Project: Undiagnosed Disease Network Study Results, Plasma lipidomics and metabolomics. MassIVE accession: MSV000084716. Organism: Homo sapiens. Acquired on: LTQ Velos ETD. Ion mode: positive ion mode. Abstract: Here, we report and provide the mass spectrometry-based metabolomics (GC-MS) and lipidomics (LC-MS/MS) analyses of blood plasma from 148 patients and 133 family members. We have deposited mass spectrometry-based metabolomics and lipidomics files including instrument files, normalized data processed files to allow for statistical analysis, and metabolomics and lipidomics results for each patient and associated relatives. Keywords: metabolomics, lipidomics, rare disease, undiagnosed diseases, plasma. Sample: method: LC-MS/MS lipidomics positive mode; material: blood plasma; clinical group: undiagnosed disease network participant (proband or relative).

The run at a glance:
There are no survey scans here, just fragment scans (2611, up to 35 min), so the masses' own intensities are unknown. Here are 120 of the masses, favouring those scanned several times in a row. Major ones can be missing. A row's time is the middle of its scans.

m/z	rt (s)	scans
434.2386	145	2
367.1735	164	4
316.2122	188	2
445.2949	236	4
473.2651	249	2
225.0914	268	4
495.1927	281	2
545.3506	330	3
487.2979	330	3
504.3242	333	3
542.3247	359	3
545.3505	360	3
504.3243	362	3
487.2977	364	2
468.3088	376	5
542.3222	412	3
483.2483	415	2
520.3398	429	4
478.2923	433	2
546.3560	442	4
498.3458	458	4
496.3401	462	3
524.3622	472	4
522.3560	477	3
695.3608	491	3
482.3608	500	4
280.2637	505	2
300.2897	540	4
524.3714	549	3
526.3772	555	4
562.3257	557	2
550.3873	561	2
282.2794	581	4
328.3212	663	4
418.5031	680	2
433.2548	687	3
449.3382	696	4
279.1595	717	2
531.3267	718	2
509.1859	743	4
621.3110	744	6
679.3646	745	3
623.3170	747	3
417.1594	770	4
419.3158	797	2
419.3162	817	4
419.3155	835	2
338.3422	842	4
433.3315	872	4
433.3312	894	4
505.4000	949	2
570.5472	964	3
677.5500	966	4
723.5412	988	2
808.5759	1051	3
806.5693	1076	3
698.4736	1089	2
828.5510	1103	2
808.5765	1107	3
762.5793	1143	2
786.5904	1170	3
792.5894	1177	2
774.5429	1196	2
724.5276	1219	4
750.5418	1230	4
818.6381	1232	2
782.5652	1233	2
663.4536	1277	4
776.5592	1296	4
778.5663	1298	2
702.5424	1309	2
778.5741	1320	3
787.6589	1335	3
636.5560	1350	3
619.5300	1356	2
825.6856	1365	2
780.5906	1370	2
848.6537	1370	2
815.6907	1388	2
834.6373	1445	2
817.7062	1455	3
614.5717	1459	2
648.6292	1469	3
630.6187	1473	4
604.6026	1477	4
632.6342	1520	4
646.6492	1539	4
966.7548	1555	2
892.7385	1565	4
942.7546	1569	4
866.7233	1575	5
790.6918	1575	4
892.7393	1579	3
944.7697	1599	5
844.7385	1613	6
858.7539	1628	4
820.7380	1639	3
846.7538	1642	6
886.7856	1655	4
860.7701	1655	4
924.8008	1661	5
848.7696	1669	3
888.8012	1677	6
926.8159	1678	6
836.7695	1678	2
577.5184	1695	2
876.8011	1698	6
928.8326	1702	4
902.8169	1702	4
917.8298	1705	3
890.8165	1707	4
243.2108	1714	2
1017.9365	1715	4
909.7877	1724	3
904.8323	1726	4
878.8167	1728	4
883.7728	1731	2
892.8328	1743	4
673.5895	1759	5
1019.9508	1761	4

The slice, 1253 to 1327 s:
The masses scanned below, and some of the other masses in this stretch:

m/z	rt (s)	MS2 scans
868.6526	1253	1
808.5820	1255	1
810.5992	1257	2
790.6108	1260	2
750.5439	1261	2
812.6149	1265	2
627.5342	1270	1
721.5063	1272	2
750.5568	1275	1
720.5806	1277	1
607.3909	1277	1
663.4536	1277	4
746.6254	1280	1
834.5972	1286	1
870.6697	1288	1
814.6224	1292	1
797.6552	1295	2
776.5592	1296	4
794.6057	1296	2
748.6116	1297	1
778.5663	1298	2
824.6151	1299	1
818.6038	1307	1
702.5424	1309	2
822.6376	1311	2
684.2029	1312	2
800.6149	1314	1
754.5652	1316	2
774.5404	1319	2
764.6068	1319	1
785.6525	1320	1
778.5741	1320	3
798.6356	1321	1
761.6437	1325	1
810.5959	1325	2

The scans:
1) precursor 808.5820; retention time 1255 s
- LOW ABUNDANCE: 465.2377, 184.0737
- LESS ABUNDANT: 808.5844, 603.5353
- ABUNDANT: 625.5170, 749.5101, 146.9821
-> Best ion formula, uncertain: C44H84NNaO8P+. Estimated probability 0.64. Likely class: Glycerophospholipids.
Peak assignments:
- 808.5844: C44H84NNaO8P+ (precursor)
- 749.5101: C41H75NaO8P+ (C3H9N lost)
- 146.9821: C2H5NaO4P+

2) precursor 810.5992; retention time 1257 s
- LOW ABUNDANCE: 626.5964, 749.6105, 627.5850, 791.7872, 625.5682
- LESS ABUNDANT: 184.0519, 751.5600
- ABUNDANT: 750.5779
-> Probably PC 38:4, C46H84NO8P, as [M+H]+. Estimated probability 0.79.
Peak assignments:
- 750.5779: C44H81NO6P+ (C2H4O2 lost)
- 627.5850: C39H80O3P+

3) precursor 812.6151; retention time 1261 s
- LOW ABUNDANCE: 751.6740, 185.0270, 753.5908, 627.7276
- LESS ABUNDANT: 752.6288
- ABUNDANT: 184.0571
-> Best ion formula, uncertain: C46H87NO8P+. This scan alone may not settle the call.

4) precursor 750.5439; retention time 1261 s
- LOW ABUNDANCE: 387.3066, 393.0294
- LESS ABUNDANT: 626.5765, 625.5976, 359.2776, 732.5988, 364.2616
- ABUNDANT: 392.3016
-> Best ion formula, uncertain: C43H77NO7P+.

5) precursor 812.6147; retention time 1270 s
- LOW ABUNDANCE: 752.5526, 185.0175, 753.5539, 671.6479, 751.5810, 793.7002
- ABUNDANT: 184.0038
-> C46H87NO8P+; most likely C46H86NO8P as [M+H]+. No structure assigned. This scan alone may not settle the call. Estimated probability 0.77.

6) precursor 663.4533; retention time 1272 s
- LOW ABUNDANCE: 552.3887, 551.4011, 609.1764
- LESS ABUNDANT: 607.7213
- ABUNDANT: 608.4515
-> Ion formula C42H64O4P+; adduct and structure open. This scan alone may not settle the call. Some main peaks are unassigned, so the spectrum may be mixed.

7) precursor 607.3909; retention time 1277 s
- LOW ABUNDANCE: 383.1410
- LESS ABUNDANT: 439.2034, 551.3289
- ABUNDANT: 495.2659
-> C38H56O4P+; most likely C38H55O4P as [M+H]+. No structure assigned. Estimated probability 0.88. Likely class: Organic phosphoric acids and derivatives.
Chance of each structure for C38H55O4P [M+H]+:
- 0.16 CC(C)(C)c1ccc(OP(=O)(Oc2ccc(C(C)(C)C)cc2C(C)(C)C)Oc2ccc(C(C)(C)C)cc2C(C)(C)C)cc1 (in silico)
- 0.04 (2-tert-butylphenyl) bis(2,4-ditert-butylphenyl) phosphate, CC(C)(C)c1ccc(OP(=O)(Oc2ccccc2C(C)(C)C)Oc2ccc(C(C)(C)C)cc2C(C)(C)C)c(C(C)(C)C)c1
- 0.80 something else
Peak assignments:
- 551.3289: C34H48O4P+ (C4H8 lost)
- 495.2659: C30H40O4P+
- 439.2034: C26H32O4P+

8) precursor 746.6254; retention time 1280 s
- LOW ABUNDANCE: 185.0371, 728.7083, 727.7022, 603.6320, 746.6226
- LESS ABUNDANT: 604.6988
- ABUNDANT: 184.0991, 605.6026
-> Best ion formula, uncertain: C42H86N2O6P+. The selected precursor is its M+1 isotope peak. Estimated probability 0.63.

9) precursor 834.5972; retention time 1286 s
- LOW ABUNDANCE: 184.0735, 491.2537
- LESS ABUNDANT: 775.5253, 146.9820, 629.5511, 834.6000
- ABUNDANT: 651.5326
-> Best ion formula, uncertain: C46H86NNaO8P+. Estimated probability 0.59. Likely class: Glycerophospholipids.
Peak assignments:
- 834.6000: C46H86NNaO8P+ (precursor)
- 775.5253: C43H77NaO8P+ (C3H9N lost)
- 146.9820: C2H5NaO4P+

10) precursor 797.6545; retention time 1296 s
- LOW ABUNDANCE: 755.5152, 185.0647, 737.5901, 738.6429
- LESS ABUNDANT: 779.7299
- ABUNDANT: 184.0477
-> Best ion formula, uncertain: C46H90N2O6P+. This scan alone may not settle the call.

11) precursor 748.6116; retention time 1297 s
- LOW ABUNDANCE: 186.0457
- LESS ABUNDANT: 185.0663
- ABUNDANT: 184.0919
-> Best ion formula, uncertain: C42H85NO7P+. The selected precursor is its M+2 isotope peak.

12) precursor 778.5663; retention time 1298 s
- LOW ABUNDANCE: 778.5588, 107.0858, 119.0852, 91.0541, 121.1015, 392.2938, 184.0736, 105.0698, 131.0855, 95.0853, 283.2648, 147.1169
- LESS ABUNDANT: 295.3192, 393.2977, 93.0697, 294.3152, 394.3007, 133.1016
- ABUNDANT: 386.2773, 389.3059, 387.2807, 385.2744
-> By mass alone: 147.1169 C11H15+, 133.1016 C10H13+, 131.0855 C10H11+, 121.1015 C9H13+, 119.0852 C9H11+, 107.0858 C8H11+, 105.0698 C8H9+, 95.0853 C7H11+, 93.0697 C7H9+, 91.0541 C7H7+.

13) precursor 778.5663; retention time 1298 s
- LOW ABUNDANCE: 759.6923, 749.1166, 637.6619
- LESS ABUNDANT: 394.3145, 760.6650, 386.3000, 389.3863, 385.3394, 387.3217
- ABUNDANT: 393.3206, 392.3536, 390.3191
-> Best ion formula, uncertain: C45H79NO7P+. The selected precursor is its M+2 isotope peak.

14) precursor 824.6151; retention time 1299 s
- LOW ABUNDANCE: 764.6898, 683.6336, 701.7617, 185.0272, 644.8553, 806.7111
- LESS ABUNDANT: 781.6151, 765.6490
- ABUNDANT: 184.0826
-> Best ion formula, uncertain: C47H87NO8P+. This scan alone may not settle the call.

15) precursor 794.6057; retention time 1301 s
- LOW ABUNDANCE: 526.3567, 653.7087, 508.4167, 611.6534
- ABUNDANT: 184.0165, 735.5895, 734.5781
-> Probably PC O-38:5, C46H84NO7P, as [M+H]+. This scan alone may not settle the call. Estimated probability 0.84.
Peak assignments:
- 735.5895: C44H82NO5P+•
- 184.0165: C7H7NO3P+

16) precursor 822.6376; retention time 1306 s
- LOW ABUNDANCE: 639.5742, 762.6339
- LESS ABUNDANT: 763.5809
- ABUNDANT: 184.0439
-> Best ion formula, uncertain: C48H89NO7P+. This scan alone may not settle the call. Estimated probability 0.79.

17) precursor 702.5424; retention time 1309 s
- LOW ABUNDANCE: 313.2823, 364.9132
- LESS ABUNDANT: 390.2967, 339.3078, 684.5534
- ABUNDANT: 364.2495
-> Ion formula C39H77NO7P+; adduct and structure open. Estimated probability 0.97. Likely class: Glycerophospholipids. This scan alone may not settle the call.
Peak assignments:
- 364.2495: C21H34NO4+

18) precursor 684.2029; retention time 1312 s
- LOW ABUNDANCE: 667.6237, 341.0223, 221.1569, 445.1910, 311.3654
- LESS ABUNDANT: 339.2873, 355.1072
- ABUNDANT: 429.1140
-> Reads as siloxane background ion. This scan alone may not settle the call. Estimated probability 0.93.

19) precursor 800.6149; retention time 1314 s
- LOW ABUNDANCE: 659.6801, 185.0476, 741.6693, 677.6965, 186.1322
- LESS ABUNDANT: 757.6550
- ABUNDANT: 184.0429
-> Best ion formula, uncertain: C45H87NO8P+. Estimated probability 0.81. Likely class: Glycerophospholipids. This scan alone may not settle the call.

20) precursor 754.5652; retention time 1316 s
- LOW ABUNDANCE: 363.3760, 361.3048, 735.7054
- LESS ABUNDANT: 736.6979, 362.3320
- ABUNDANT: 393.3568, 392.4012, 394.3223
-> Best ion formula, uncertain: C43H79NO7P+. The selected precursor is its M+2 isotope peak.

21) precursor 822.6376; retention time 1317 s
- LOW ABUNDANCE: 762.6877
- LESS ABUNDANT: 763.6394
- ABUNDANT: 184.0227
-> Best ion formula, uncertain: C48H89NO7P+.

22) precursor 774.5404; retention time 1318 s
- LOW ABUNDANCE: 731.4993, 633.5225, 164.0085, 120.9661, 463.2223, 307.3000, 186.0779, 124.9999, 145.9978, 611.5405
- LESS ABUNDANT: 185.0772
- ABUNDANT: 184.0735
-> Best ion formula, uncertain: C43H78NNaO7P+. This scan alone may not settle the call. Estimated probability 0.71.
Peak assignments:
- 731.4993: C41H73NaO7P+ (C2H5N lost)
- 463.2223: C23H37NaO6P+
- 307.3000: C21H39O+
- 164.0085: C2H8NNaO4P+

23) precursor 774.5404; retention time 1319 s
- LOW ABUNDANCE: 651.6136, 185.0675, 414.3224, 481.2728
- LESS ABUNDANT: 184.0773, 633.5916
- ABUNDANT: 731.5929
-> Best ion formula, uncertain: C43H78NNaO7P+. This scan alone may not settle the call. Some main peaks are unassigned, so the spectrum may be mixed.

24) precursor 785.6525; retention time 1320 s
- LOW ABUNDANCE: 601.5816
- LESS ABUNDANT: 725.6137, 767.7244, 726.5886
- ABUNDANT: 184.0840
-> Probably SM 40:2;O2, C45H89N2O6P, as [M+H]+. Estimated probability 0.84.
Peak assignments:
- 184.0840: C8H12N2O3+•

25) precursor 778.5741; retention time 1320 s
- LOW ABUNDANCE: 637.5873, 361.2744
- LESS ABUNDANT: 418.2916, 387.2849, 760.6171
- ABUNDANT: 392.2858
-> Ion formula C45H81NO7P+; adduct and structure open. Estimated probability 0.91. Likely class: Glycerophospholipids. This scan alone may not settle the call.
Peak assignments:
- 361.2744: C23H37O3+

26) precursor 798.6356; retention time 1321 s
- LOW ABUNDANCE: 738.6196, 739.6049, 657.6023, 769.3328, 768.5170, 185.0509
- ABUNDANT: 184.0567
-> Best ion formula, uncertain: C46H89NO7P+. This scan alone may not settle the call.

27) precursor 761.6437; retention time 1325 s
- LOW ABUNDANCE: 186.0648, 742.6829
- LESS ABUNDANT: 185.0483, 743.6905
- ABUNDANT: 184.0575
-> Best ion formula, uncertain: C43H88N2O6P+. The selected precursor is its M+2 isotope peak.

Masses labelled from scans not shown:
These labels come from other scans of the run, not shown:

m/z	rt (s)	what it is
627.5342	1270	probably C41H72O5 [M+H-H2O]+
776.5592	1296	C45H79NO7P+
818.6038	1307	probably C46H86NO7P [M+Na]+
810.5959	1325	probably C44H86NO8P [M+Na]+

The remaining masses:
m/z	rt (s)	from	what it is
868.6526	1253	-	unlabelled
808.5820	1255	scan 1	tentatively C44H84NNaO8P+
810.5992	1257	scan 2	likely PC 38:4, C46H84NO8P [M+H]+
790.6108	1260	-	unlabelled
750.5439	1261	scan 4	tentatively C43H77NO7P+
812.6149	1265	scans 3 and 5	probably C46H86NO8P [M+H]+
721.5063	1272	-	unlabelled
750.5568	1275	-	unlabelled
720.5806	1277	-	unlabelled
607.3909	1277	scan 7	probably C38H55O4P [M+H]+
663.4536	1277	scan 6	probably C42H64O4P+ (the spectrum may be mixed)
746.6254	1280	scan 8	perhaps an isotope peak of C42H86N2O6P+
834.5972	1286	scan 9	tentatively C46H86NNaO8P+
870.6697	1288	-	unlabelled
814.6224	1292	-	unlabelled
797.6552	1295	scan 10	tentatively C46H90N2O6P+
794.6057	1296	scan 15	likely PC O-38:5, C46H84NO7P [M+H]+
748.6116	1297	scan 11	perhaps an isotope peak of C42H85NO7P+
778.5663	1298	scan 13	perhaps an isotope peak of C45H79NO7P+
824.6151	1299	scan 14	tentatively C47H87NO8P+
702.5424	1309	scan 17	probably C39H77NO7P+
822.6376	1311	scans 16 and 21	tentatively C48H89NO7P+
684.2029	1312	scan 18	probably a siloxane background ion
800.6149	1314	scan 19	tentatively C45H87NO8P+
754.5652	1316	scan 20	perhaps an isotope peak of C43H79NO7P+
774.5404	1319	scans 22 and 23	tentatively C43H78NNaO7P+
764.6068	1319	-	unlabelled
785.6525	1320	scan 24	likely SM 40:2;O2, C45H89N2O6P [M+H]+
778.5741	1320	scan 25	probably C45H81NO7P+
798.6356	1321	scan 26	tentatively C46H89NO7P+
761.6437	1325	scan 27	perhaps an isotope peak of C43H88N2O6P+